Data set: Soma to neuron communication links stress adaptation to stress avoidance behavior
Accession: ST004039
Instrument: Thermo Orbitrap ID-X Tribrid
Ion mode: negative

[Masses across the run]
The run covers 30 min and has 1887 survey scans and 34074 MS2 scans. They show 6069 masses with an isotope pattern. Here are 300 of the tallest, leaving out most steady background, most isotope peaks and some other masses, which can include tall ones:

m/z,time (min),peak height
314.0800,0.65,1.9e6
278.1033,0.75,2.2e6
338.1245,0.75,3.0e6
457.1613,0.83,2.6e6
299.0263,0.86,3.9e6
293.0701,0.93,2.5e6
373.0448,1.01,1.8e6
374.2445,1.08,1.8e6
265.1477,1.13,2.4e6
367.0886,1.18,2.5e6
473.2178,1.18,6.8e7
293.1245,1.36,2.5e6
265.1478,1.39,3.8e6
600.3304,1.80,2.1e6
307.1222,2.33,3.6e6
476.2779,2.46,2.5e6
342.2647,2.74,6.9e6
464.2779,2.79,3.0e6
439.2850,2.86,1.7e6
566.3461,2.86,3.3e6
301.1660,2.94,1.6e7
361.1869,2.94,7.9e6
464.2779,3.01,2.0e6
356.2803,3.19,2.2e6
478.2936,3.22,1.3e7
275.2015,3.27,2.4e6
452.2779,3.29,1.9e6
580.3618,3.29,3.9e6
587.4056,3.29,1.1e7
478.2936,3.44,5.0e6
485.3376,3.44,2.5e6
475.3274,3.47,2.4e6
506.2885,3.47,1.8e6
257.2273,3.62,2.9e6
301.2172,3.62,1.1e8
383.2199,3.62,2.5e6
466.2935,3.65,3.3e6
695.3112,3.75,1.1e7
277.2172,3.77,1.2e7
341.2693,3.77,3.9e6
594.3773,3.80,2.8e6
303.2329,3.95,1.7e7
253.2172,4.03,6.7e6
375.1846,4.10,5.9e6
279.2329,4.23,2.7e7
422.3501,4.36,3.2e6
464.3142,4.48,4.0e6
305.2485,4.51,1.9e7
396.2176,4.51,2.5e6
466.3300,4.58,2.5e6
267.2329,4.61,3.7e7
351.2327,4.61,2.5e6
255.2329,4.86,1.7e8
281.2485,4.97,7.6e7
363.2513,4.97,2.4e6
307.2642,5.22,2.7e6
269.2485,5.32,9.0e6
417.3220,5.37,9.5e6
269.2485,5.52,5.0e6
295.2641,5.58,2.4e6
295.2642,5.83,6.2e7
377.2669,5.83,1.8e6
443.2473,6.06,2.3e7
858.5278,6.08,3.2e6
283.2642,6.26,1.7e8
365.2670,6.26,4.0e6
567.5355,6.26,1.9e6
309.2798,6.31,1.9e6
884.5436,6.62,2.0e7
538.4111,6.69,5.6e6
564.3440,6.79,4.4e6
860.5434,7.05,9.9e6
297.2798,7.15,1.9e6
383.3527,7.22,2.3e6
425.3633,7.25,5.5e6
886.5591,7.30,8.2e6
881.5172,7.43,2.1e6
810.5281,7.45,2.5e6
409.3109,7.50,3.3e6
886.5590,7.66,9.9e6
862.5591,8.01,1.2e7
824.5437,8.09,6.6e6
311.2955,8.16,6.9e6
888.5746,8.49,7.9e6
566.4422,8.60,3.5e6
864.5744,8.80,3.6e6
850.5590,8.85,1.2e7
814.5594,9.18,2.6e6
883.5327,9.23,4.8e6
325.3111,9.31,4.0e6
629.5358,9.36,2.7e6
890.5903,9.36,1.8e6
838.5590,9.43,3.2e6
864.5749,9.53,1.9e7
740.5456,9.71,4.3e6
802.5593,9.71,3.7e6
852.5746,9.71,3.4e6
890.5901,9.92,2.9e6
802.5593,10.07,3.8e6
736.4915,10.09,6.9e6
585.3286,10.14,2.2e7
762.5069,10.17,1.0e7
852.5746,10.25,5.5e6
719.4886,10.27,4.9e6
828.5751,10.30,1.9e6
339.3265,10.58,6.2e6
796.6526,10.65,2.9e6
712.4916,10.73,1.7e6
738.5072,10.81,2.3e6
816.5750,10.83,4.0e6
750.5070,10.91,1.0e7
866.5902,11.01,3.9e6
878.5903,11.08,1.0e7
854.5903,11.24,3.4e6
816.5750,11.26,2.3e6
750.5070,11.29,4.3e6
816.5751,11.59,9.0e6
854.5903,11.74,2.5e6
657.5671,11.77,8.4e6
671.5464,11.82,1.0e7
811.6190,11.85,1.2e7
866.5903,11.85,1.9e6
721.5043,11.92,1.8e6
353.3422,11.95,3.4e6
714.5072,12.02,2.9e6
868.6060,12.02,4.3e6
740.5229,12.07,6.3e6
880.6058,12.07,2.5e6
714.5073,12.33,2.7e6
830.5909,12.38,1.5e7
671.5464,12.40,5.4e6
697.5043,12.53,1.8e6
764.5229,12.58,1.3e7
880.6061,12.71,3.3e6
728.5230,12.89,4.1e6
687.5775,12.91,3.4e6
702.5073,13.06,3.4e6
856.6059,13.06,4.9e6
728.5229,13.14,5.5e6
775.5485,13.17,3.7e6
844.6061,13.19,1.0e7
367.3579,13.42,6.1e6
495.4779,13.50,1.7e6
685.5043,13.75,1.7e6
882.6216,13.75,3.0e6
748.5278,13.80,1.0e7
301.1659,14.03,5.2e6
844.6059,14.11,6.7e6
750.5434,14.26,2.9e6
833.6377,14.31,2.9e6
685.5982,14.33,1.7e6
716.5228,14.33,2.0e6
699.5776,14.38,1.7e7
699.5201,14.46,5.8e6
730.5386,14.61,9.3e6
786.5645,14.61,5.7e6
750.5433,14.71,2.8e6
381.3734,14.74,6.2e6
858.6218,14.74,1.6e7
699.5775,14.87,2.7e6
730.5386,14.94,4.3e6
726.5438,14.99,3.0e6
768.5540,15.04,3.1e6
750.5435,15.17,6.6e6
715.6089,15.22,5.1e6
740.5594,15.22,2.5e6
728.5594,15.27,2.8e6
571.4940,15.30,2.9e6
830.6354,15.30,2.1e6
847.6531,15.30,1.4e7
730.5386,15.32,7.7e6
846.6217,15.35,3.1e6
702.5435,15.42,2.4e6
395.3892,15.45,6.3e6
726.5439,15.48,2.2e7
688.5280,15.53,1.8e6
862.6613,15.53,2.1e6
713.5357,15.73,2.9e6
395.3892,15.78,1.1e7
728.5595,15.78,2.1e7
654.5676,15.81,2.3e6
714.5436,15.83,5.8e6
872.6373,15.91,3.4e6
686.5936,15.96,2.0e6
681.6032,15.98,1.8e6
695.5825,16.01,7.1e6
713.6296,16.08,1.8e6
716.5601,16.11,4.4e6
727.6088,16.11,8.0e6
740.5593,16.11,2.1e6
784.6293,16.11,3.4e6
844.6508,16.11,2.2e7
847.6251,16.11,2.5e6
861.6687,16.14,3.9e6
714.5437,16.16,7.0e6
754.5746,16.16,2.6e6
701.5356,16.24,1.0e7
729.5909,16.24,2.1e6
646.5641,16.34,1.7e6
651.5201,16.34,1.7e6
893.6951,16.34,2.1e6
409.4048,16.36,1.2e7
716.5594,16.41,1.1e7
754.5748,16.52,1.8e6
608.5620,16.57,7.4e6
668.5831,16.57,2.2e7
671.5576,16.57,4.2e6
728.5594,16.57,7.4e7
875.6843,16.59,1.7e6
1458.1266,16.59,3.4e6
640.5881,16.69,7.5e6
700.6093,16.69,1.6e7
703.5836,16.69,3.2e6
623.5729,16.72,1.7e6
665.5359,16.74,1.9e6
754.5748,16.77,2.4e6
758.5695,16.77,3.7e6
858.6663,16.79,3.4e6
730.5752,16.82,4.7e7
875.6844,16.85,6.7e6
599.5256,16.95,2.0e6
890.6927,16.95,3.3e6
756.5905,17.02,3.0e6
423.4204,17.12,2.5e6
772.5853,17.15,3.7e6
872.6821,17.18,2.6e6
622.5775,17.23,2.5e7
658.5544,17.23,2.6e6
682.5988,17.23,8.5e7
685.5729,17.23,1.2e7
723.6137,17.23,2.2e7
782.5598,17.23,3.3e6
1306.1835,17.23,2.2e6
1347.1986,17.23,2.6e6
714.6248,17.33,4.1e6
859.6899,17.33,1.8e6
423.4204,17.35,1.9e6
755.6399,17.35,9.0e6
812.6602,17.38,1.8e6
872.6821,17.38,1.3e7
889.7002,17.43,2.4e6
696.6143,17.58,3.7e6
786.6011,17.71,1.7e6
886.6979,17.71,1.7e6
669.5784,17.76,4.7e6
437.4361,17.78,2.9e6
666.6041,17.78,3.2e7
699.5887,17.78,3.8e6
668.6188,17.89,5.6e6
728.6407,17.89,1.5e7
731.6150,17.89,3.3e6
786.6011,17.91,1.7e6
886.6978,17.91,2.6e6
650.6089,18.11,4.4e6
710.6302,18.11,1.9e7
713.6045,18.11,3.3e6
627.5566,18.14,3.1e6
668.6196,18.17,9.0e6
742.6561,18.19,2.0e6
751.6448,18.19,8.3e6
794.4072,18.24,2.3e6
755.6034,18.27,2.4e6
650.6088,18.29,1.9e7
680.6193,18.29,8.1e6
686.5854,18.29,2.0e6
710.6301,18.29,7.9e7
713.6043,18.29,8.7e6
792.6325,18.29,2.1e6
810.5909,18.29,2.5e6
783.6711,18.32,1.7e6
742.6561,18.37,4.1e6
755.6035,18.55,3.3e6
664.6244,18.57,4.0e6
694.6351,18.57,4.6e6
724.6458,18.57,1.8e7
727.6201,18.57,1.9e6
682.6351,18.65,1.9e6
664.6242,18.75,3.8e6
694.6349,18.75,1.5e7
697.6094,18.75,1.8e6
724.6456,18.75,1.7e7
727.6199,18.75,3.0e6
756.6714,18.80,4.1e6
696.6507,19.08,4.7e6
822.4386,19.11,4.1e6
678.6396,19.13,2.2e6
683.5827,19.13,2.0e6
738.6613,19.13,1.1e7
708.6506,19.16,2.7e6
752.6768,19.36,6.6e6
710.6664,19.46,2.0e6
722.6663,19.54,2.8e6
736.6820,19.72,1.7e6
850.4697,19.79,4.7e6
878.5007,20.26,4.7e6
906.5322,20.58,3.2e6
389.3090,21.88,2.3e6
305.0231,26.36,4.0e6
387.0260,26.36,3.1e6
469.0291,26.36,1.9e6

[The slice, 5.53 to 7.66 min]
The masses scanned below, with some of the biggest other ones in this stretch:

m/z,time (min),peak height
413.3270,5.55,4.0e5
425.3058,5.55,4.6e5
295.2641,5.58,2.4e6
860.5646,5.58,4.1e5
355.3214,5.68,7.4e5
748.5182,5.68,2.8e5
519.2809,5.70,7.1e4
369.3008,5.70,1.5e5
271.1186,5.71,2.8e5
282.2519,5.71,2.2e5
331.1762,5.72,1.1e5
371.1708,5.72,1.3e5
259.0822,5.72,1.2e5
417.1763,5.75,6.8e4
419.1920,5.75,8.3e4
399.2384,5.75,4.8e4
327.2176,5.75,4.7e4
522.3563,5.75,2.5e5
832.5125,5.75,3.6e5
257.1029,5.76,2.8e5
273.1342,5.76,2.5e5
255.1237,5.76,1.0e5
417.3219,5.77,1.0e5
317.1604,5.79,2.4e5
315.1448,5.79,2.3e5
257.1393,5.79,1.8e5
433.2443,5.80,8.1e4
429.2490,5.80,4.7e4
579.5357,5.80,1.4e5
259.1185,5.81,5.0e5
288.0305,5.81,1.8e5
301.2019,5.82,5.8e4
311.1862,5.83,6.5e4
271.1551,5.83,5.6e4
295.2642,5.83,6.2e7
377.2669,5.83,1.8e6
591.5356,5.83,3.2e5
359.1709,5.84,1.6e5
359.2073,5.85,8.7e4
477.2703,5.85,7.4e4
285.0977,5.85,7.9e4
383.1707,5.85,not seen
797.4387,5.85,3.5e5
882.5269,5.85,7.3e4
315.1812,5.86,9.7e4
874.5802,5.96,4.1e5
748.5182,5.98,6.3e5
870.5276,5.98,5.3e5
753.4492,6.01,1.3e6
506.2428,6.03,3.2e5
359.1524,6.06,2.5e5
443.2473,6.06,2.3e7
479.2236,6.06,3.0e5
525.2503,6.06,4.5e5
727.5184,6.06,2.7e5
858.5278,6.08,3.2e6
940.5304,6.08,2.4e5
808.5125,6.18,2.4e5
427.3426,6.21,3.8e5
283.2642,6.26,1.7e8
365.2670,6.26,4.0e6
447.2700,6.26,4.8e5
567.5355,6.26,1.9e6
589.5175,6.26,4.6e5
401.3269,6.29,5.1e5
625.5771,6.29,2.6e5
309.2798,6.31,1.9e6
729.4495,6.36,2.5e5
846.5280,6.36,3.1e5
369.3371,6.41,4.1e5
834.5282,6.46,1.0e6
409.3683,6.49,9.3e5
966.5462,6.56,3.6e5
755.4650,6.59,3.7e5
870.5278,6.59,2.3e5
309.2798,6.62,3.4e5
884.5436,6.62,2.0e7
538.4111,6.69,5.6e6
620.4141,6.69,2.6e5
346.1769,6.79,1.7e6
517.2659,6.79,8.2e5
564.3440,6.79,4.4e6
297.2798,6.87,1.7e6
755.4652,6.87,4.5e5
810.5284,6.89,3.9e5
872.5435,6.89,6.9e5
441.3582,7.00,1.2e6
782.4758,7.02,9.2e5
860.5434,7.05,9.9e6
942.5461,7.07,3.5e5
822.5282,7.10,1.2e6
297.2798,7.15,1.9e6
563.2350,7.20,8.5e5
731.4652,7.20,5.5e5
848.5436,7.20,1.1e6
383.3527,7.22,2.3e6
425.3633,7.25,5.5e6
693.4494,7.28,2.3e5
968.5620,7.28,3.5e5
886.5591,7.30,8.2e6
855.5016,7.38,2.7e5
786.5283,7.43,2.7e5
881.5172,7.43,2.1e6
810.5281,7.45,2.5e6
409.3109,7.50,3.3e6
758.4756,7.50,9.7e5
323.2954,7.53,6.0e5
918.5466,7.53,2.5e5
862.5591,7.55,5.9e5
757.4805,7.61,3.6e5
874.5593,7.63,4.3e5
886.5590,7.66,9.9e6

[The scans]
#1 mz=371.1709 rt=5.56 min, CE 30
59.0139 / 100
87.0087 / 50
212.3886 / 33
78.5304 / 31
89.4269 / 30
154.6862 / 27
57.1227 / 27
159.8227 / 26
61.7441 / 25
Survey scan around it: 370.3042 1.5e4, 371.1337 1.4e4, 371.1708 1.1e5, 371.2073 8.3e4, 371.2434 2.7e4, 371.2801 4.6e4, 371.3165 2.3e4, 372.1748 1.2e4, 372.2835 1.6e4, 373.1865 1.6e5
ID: Ion formula probably C18H27O8-. Much of the strong signal is not assigned to this ion. The spectrum may be mixed.

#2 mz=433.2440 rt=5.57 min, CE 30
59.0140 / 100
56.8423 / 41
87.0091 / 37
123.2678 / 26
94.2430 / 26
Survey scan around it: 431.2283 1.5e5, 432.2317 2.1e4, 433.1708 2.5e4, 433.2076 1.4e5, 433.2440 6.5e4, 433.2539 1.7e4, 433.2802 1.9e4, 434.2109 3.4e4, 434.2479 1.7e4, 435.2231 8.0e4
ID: Ion formula probably C21H37O9-. This scan alone may not settle the call. The spectrum may be mixed.
Fragment ions: 59.0140 C2H3O2-; 87.0091 C3H3O3-

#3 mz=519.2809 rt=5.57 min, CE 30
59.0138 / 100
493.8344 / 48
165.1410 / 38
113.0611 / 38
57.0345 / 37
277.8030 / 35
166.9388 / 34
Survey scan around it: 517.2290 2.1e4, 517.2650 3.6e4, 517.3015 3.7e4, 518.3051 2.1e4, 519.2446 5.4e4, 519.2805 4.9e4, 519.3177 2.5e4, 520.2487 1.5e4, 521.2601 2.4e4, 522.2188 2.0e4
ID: Ion formula probably C25H43O11-. This ion alone may not settle the call. The spectrum may be mixed.
Fragment ions: 57.0345 C3H5O-; 59.0138 C2H3O2-; 113.0611 C6H9O2-

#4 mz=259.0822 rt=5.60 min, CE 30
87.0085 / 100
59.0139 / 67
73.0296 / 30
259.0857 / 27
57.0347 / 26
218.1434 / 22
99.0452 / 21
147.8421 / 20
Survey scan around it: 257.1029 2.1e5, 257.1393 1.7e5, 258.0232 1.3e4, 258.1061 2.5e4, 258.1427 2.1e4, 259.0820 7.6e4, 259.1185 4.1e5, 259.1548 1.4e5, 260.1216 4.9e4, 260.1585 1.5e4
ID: Composition C11H15O7-; not identified further.
Fragment ions: 57.0347 C3H5O-; 59.0139 C2H3O2-; 73.0296 C3H5O2-; 87.0085 C3H3O3-; 99.0452 C5H7O2-

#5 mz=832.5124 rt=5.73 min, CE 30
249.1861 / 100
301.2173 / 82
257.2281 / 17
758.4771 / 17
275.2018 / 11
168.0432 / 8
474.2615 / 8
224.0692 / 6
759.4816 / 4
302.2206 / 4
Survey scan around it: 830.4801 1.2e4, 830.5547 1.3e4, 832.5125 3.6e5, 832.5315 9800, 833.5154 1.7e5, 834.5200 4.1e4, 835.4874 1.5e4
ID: Fragments are those of a phosphatidylcholine. Mass fits PC 16:3_20:5, C44H72NO8P, as [M+CH3COO]-.
Fragment ions: 168.0432 C4H11NO4P-; 224.0692 C7H15NO5P-; 249.1861 C16H25O2-; 257.2281 C19H29-; 275.2018 C18H27O2-; 301.2173 C20H29O2-; 474.2615 C23H41NO7P-; 758.4771 C43H69NO8P- (loss of C3H6O2)

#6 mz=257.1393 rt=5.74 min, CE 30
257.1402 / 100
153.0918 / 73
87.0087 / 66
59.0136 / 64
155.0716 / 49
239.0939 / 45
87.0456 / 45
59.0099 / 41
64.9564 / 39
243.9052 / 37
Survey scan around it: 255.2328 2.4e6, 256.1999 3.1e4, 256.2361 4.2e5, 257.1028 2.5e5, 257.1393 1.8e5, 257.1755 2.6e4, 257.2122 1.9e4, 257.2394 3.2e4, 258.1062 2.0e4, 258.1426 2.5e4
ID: Ion formula probably C13H21O5-. The spectrum may be mixed.
Fragment ions: 59.0136 C2H3O2-; 87.0087 C3H3O3-; 87.0456 C4H7O2-; 153.0918 C9H13O2-; 155.0716 C8H11O3-; 257.1402 C13H21O5- precursor

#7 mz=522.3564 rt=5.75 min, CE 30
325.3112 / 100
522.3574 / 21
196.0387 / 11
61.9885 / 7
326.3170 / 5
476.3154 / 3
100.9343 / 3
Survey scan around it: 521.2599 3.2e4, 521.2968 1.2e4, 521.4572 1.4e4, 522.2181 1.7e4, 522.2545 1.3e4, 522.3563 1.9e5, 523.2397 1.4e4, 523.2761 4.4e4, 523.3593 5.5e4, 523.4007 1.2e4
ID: [M-H]- of LPE 21:0, C26H54NO7P (rule-based lipid annotation).
Fragment ions: 196.0387 C5H11NO5P-; 325.3112 C21H41O2-; 522.3574 C26H53NO7P- precursor

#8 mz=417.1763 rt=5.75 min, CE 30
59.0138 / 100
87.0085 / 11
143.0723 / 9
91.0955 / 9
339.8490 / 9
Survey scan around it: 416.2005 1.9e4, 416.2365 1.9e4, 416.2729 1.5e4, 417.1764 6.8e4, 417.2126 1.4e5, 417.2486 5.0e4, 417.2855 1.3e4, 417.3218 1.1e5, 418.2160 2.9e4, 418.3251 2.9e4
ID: Composition C19H29O10-; not identified further.
Fragment ions: 59.0138 C2H3O2-; 87.0085 C3H3O3-; 143.0723 C7H11O3-

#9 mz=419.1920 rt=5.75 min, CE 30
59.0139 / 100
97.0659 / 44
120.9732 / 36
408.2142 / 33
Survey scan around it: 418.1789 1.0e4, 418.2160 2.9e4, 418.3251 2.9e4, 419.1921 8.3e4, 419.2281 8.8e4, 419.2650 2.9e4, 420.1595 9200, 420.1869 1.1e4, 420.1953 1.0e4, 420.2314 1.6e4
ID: Composition C19H31O10-; not identified further. This scan alone may not settle the call. The spectrum may be mixed.
Fragment ions: 59.0139 C2H3O2-; 97.0659 C6H9O-

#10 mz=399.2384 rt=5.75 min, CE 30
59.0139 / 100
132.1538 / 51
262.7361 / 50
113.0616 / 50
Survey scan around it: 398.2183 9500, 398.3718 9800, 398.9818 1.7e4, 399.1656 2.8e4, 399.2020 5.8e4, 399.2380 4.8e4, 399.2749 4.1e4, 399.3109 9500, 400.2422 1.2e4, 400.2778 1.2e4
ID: Composition C21H35O7-; not identified further.
Fragment ions: 59.0139 C2H3O2-; 113.0616 C6H9O2-

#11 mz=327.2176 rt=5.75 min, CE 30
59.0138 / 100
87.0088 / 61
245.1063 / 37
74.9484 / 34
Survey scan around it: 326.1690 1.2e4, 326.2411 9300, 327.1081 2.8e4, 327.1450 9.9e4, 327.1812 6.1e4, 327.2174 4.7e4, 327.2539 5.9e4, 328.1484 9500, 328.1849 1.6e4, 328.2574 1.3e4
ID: Composition C18H31O5-; not identified further.
Fragment ions: 59.0138 C2H3O2-; 87.0088 C3H3O3-

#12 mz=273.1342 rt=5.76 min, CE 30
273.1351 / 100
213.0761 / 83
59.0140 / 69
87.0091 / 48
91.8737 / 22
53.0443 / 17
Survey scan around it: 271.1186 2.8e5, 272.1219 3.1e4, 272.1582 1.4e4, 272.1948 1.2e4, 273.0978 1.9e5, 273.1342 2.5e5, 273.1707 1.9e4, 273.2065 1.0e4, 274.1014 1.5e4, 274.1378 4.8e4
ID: Composition C13H21O6-; not identified further.
Fragment ions: 59.0140 C2H3O2-; 87.0091 C3H3O3-; 213.0761 C10H13O5- (loss of C3H8O); 273.1351 C13H21O6- precursor

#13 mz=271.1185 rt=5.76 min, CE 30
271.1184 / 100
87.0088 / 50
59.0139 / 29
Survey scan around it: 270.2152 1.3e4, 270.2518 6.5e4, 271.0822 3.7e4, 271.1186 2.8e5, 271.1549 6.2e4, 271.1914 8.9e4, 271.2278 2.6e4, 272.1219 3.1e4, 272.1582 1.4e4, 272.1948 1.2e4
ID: Composition C13H19O6-; not identified further.
Fragment ions: 59.0139 C2H3O2-; 87.0088 C3H3O3-; 271.1184 C13H19O6- precursor

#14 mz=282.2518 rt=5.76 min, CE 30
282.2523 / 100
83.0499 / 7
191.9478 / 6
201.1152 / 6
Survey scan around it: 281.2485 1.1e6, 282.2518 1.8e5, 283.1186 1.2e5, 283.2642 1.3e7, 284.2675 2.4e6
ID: Ion formula probably C18H33O2-. The selected precursor is its M+1 isotope peak.

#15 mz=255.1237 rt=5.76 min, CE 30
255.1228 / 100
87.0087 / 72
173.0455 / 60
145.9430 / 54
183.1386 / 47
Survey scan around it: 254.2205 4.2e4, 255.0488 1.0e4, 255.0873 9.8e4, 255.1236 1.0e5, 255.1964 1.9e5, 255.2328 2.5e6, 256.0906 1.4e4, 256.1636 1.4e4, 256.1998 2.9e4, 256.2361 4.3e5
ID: Composition C13H19O5-; not identified further. This scan alone may not settle the call. The spectrum may be mixed.
Fragment ions: 87.0087 C3H3O3-; 173.0455 C7H9O5- (loss of C6H10); 183.1386 C11H19O2- (loss of C2O3); 255.1228 C13H19O5- precursor

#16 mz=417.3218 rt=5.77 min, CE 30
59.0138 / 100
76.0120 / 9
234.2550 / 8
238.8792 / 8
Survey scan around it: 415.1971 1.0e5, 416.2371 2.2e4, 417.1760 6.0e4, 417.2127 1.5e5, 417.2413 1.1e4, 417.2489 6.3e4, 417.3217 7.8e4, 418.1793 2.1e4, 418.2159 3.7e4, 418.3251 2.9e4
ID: Composition C23H45O6-; not identified further.
Fragment ions: 59.0138 C2H3O2-

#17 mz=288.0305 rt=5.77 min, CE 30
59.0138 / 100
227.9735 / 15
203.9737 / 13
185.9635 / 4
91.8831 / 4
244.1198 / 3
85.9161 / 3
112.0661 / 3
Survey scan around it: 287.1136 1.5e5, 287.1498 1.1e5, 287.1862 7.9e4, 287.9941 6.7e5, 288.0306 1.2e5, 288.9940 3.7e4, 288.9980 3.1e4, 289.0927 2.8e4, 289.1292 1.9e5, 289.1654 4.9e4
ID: Formula candidates: C11H12Cl2N3O2- 0.56. If right, neutral C11H13Cl2N3O2, [M-H]-. Assuming C11H12Cl2N3O2-: assigned product ions: 227.9735 C8H4Cl2N3O-, 203.9737 C6H4Cl2N3O-, 185.9635 C6H2Cl2N3-, 59.0138 C2H3O2-. The spectrum may be mixed.

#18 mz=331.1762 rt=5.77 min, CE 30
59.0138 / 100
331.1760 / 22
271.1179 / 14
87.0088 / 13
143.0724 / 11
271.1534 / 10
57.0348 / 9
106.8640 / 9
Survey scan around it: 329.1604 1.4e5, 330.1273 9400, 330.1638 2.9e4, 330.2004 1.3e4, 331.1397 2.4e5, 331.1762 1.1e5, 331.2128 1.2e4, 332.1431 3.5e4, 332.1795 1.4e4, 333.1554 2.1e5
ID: Composition C16H27O7-; not identified further.
Fragment ions: 57.0348 C3H5O-; 59.0138 C2H3O2-; 87.0088 C3H3O3-; 271.1179 C13H19O6- (loss of C3H8O); 331.1760 C16H27O7- precursor

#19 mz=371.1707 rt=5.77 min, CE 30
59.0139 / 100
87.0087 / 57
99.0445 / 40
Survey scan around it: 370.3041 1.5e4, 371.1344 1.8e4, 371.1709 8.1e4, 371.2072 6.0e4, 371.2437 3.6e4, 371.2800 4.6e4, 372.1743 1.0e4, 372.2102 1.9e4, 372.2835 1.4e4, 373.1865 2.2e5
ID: Ion formula probably C18H27O8-. The spectrum may be mixed.
Fragment ions: 59.0139 C2H3O2-; 87.0087 C3H3O3-; 99.0445 C5H7O2-

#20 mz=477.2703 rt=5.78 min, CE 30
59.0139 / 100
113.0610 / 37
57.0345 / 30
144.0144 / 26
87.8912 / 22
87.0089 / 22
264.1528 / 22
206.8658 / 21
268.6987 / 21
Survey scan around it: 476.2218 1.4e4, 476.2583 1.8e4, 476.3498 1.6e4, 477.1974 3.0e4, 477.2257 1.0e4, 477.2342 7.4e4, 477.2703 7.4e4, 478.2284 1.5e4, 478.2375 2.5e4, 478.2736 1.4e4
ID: Ion formula probably C23H41O10-. This ion alone may not settle the call. The spectrum may be mixed.
Fragment ions: 57.0345 C3H5O-; 59.0139 C2H3O2-; 87.0089 C3H3O3-; 113.0610 C6H9O2-

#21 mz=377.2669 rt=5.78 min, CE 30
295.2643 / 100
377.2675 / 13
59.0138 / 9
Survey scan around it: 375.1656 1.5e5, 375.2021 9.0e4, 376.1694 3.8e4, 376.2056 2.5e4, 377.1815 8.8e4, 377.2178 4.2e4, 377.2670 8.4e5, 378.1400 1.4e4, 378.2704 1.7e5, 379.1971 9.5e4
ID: Composition C21H38NaO4-; not identified further. This ion alone may not settle the call.
Fragment ions: 59.0138 C2H3O2-; 295.2643 C19H35O2- (loss of C2H3NaO2); 377.2675 C21H38NaO4- precursor

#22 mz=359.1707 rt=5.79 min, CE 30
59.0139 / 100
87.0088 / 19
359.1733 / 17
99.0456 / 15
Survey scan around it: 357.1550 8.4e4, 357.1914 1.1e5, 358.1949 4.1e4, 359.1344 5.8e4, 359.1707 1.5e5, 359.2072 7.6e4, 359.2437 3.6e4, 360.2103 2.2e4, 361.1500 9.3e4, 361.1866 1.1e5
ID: Composition C17H27O8-; not identified further.
Fragment ions: 59.0139 C2H3O2-; 87.0088 C3H3O3-; 99.0456 C5H7O2-; 359.1733 C17H27O8- precursor

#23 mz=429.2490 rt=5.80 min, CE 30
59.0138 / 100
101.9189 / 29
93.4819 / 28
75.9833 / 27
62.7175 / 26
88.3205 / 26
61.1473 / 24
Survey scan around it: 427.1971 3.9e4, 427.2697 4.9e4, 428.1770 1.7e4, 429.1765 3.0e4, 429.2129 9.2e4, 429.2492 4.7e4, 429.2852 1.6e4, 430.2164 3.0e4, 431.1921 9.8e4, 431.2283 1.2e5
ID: Ion formula probably C22H37O8-. Much of the strong signal is not assigned to this ion. The spectrum may be mixed.

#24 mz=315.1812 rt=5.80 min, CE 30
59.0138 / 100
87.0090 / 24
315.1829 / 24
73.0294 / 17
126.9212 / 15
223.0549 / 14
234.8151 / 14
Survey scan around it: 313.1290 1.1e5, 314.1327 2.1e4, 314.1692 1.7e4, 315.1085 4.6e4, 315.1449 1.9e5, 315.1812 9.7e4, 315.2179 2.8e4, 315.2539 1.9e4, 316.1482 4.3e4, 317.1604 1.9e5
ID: Composition C16H27O6-; not identified further.
Fragment ions: 59.0138 C2H3O2-; 73.0294 C3H5O2-; 87.0090 C3H3O3-; 315.1829 C16H27O6- precursor

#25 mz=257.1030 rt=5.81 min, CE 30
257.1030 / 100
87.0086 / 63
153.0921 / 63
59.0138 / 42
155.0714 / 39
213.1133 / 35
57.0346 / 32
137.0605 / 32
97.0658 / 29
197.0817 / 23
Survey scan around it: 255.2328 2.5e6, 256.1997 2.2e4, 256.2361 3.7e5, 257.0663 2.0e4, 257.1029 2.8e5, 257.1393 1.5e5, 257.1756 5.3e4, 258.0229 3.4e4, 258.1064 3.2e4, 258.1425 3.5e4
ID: Composition C12H17O6-; not identified further.
Fragment ions: 57.0346 C3H5O-; 59.0138 C2H3O2-; 87.0086 C3H3O3-; 97.0658 C6H9O-; 137.0605 C8H9O2-; 153.0921 C9H13O2-; 155.0714 C8H11O3-; 197.0817 C10H13O4- (loss of C2H4O2); 213.1133 C11H17O4- (loss of CO2); 257.1030 C12H17O6- precursor

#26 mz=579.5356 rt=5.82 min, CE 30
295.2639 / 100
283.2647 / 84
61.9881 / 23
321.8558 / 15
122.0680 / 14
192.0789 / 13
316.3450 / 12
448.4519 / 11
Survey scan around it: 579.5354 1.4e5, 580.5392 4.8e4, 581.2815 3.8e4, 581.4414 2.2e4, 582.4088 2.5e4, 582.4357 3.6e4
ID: Composition C37H71O4-; not identified further.
Fragment ions: 283.2647 C18H35O2-; 295.2639 C19H35O2-

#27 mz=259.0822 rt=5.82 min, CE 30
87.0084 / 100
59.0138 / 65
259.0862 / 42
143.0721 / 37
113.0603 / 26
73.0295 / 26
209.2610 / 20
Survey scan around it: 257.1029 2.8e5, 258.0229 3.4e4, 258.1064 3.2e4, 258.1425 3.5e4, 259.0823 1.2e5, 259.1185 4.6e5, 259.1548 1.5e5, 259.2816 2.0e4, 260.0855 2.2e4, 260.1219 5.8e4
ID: Composition C11H15O7-; not identified further.
Fragment ions: 59.0138 C2H3O2-; 73.0295 C3H5O2-; 87.0084 C3H3O3-; 113.0603 C6H9O2-; 143.0721 C7H11O3-

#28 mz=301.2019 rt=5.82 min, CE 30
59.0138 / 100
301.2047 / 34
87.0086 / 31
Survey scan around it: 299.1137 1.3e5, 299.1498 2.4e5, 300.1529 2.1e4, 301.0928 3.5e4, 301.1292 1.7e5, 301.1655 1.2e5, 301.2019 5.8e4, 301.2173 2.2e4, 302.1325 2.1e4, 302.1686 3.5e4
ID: Composition C16H29O5-; not identified further.
Fragment ions: 59.0138 C2H3O2-; 87.0086 C3H3O3-; 301.2047 C16H29O5- precursor

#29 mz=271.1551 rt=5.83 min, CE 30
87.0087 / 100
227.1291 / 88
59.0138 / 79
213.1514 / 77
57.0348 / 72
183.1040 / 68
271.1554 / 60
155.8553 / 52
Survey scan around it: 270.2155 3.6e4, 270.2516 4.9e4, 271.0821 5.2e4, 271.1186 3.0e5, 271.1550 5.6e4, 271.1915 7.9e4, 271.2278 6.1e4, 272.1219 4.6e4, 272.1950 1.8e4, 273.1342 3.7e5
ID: Composition C14H23O5-; not identified further.
Fragment ions: 57.0348 C3H5O-; 59.0138 C2H3O2-; 87.0087 C3H3O3-; 227.1291 C12H19O4- (loss of C2H4O); 271.1554 C14H23O5- precursor

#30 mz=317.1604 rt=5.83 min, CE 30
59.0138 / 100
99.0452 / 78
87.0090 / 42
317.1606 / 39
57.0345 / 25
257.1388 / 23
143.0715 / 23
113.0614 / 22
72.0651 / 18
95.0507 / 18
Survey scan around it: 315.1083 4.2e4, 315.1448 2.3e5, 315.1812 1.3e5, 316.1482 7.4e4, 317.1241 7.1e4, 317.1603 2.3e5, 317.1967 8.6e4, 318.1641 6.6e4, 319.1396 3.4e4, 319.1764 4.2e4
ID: Composition C15H25O7-; not identified further.
Fragment ions: 57.0345 C3H5O-; 59.0138 C2H3O2-; 87.0090 C3H3O3-; 95.0507 C6H7O-; 99.0452 C5H7O2-; 113.0614 C6H9O2-; 143.0715 C7H11O3-; 257.1388 C13H21O5- (loss of C2H4O2); 317.1606 C15H25O7- precursor

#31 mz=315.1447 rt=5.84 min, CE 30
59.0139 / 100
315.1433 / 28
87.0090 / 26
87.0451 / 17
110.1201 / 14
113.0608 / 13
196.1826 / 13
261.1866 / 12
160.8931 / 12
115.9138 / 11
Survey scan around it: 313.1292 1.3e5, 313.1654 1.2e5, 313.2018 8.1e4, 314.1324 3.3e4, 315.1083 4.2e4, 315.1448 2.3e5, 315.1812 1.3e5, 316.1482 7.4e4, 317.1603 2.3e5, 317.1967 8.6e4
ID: Composition C15H23O7-; not identified further.
Fragment ions: 59.0139 C2H3O2-; 87.0090 C3H3O3-; 87.0451 C4H7O2-; 113.0608 C6H9O2-; 315.1433 C15H23O7- precursor

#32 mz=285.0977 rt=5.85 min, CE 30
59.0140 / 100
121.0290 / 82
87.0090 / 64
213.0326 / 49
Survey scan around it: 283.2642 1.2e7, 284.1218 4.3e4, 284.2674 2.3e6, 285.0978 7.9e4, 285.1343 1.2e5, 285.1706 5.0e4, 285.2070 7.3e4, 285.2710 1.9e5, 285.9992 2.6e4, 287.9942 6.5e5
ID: Composition C13H17O7-; not identified further.
Fragment ions: 59.0140 C2H3O2-; 87.0090 C3H3O3-; 121.0290 C7H5O2-

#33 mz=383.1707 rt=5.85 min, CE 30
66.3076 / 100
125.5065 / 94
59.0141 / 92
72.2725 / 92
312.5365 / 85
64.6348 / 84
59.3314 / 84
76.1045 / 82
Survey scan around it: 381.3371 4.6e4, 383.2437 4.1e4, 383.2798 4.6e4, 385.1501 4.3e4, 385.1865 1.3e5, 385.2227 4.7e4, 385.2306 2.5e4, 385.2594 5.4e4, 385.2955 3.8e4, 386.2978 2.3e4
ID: Ion formula probably C19H27O8-. This ion alone may not settle the call. Much of the strong signal is not assigned to this ion.

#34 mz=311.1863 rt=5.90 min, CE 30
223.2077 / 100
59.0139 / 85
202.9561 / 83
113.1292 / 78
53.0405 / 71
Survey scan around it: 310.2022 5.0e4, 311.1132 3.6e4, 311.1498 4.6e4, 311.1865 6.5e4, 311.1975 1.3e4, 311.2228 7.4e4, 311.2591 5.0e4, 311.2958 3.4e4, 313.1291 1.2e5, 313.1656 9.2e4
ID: Ion formula probably C17H27O5-. The spectrum may be mixed.

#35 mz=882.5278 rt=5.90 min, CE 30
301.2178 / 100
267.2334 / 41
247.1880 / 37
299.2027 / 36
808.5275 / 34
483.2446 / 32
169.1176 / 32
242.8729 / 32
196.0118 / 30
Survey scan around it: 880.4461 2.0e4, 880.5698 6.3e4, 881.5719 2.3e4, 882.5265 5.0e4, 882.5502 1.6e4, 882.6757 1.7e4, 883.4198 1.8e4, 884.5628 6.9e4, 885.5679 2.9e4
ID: A weak lead: PC 42:11;O2, C50H78NO10P, [M-H]-.
Fragment ions: 267.2334 C17H31O2-; 301.2178 C20H29O2-; 808.5275 C48H75NO7P- (loss of C2H2O3)

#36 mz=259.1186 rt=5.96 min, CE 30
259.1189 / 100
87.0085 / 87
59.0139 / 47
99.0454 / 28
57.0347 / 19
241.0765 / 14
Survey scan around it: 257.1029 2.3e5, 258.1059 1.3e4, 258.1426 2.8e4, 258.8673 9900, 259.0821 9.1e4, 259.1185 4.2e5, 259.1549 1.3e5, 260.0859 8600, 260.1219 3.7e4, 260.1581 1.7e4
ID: Composition C12H19O6-; not identified further.
Fragment ions: 57.0347 C3H5O-; 59.0139 C2H3O2-; 87.0085 C3H3O3-; 99.0454 C5H7O2-; 259.1189 C12H19O6- precursor

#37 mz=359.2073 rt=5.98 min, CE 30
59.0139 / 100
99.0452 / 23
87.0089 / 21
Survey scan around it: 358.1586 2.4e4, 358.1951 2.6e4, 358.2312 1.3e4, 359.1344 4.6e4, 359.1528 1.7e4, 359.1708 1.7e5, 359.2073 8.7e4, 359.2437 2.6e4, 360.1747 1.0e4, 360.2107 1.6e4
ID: Composition C18H31O7-; not identified further.
Fragment ions: 59.0139 C2H3O2-; 87.0089 C3H3O3-; 99.0452 C5H7O2-

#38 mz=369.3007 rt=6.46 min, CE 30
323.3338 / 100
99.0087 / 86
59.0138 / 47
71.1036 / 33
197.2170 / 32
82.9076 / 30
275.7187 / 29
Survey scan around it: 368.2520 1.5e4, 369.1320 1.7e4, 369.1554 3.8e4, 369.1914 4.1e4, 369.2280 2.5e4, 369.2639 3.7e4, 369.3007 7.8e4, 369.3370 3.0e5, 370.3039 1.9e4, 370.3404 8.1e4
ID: Composition C22H41O4-; not identified further. This scan alone may not settle the call. The spectrum may be mixed.

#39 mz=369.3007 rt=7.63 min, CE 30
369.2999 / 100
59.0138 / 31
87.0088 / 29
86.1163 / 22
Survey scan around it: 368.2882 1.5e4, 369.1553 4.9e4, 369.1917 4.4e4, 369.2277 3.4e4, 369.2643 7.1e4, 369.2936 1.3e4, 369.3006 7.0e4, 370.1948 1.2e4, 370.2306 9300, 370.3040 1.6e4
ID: Composition C22H41O4-; not identified further.
Fragment ions: 59.0138 C2H3O2-; 87.0088 C3H3O3-; 369.2999 C22H41O4- precursor

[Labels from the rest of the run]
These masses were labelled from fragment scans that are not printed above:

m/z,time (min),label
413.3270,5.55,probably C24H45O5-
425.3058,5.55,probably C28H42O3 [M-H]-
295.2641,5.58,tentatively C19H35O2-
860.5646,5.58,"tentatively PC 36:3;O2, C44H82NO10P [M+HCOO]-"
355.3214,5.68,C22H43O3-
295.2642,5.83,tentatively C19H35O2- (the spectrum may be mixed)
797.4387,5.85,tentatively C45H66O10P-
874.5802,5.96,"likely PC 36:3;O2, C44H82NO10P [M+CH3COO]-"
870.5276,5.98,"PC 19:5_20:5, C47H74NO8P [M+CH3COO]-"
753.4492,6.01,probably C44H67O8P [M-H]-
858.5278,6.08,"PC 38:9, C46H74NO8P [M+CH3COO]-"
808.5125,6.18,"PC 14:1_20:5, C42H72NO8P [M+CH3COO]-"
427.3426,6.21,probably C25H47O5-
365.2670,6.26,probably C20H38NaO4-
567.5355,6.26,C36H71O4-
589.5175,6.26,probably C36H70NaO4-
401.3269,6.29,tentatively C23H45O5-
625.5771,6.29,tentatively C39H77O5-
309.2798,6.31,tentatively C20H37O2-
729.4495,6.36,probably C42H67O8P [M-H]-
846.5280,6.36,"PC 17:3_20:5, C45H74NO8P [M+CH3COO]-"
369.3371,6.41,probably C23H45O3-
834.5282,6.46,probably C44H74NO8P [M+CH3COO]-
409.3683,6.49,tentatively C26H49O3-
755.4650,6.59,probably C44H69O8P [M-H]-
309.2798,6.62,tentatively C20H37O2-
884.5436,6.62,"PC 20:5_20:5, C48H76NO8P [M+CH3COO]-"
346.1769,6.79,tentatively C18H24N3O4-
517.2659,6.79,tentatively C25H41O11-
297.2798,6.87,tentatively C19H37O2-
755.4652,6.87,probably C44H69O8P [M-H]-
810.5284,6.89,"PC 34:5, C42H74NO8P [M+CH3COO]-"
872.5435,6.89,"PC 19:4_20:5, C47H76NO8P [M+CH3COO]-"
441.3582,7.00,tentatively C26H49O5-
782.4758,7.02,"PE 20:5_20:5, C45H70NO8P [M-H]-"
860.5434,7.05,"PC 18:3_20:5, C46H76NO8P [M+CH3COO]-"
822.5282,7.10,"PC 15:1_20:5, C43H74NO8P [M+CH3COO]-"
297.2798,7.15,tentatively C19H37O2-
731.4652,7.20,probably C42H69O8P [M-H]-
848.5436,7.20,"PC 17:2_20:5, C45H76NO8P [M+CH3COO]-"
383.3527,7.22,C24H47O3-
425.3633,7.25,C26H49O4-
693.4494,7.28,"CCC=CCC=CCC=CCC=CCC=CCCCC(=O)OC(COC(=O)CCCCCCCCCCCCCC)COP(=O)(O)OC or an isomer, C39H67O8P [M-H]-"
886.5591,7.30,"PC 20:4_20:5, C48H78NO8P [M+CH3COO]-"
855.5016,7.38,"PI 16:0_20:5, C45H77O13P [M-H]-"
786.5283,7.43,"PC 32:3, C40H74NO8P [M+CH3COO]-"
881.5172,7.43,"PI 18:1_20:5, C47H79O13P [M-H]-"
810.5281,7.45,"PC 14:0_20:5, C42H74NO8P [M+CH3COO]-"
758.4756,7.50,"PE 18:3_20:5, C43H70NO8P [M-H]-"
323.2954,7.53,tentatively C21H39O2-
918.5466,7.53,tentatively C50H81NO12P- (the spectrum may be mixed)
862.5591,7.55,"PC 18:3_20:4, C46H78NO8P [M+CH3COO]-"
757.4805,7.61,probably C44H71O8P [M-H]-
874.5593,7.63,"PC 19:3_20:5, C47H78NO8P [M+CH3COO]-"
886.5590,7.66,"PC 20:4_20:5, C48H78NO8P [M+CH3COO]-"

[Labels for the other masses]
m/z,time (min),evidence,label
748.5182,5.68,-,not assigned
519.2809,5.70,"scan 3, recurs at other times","tentatively C25H43O11- (the spectrum may be mixed) (perhaps background, or a peak's tail)"
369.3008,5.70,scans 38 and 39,probably C22H41O4- (the spectrum may be mixed)
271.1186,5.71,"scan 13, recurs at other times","C13H19O6- (perhaps background, or a peak's tail)"
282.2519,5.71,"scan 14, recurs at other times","perhaps an isotope peak of C18H33O2- (perhaps background, or a peak's tail)"
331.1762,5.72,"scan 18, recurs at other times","C16H27O7- (perhaps background, or a peak's tail)"
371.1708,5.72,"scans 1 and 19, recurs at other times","tentatively C18H27O8- (the spectrum may be mixed) (perhaps background, or a peak's tail)"
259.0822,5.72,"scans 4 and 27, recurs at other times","C11H15O7- (perhaps background, or a peak's tail)"
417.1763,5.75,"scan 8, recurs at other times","C19H29O10- (perhaps background, or a peak's tail)"
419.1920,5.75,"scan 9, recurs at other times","probably C19H31O10- (the spectrum may be mixed) (perhaps background, or a peak's tail)"
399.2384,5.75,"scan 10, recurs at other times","C21H35O7- (perhaps background, or a peak's tail)"
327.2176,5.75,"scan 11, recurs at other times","C18H31O5- (perhaps background, or a peak's tail)"
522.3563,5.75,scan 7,"LPE 21:0, C26H54NO7P [M-H]-"
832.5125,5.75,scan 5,"PC 16:3_20:5, C44H72NO8P [M+CH3COO]-"
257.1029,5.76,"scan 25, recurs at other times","C12H17O6- (perhaps background, or a peak's tail)"
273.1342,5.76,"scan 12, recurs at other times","C13H21O6- (perhaps background, or a peak's tail)"
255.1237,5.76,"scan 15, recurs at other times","probably C13H19O5- (the spectrum may be mixed) (perhaps background, or a peak's tail)"
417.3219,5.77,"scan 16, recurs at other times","C23H45O6- (perhaps background, or a peak's tail)"
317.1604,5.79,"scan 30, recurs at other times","C15H25O7- (perhaps background, or a peak's tail)"
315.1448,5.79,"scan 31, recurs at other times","C15H23O7- (perhaps background, or a peak's tail)"
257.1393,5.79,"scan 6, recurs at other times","tentatively C13H21O5- (the spectrum may be mixed) (perhaps background, or a peak's tail)"
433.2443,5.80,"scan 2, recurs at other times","tentatively C21H37O9- (the spectrum may be mixed) (perhaps background, or a peak's tail)"
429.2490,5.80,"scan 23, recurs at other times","tentatively C22H37O8- (the spectrum may be mixed) (perhaps background, or a peak's tail)"
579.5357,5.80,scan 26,C37H71O4-
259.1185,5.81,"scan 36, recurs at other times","C12H19O6- (perhaps background, or a peak's tail)"
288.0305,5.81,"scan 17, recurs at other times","not assigned (perhaps background, or a peak's tail)"
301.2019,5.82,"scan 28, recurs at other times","C16H29O5- (perhaps background, or a peak's tail)"
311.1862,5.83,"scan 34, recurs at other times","tentatively C17H27O5- (the spectrum may be mixed) (perhaps background, or a peak's tail)"
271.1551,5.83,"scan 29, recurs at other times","C14H23O5- (perhaps background, or a peak's tail)"
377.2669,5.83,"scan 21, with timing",probably [M-H+CH3COONa]- of the molecule that gives 295.2642 (tentatively C19H36O2)
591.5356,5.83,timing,probably [2M-H]- of the molecule that gives 295.2642 (tentatively C19H36O2)
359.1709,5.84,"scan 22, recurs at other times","C17H27O8- (perhaps background, or a peak's tail)"
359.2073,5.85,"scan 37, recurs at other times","C18H31O7- (perhaps background, or a peak's tail)"
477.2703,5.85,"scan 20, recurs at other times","tentatively C23H41O10- (the spectrum may be mixed) (perhaps background, or a peak's tail)"
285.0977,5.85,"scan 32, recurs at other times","C13H17O7- (perhaps background, or a peak's tail)"
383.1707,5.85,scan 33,"tentatively C19H27O8- (the spectrum may be mixed) (not in the survey scan, so doubtful)"
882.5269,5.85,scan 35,"tentatively PC 42:11;O2, C50H78NO10P [M-H]-"
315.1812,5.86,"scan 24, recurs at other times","C16H27O6- (perhaps background, or a peak's tail)"
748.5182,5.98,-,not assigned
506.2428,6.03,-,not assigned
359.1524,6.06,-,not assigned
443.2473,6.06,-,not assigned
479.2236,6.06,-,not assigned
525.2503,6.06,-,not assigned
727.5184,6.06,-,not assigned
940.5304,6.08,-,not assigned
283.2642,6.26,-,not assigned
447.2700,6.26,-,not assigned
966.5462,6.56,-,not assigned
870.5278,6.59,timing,probably [M+HCOO]- of the molecule that gives 884.5436 (PC 20:5_20:5)
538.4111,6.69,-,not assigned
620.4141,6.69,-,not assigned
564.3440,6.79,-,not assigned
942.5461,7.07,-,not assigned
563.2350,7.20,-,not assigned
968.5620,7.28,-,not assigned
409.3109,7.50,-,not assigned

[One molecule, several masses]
- At 5.83 min, 3 masses probably come from one molecule, C19H36O2: 295.2642 [M-H]-, 377.2669 [M-H+CH3COONa]- and 591.5356 [2M-H]-.
- At 6.62 min, 2 masses probably come from one molecule, PC 20:5_20:5 (C48H76NO8P): 884.5436 [M+CH3COO]- and 870.5278 [M+HCOO]-.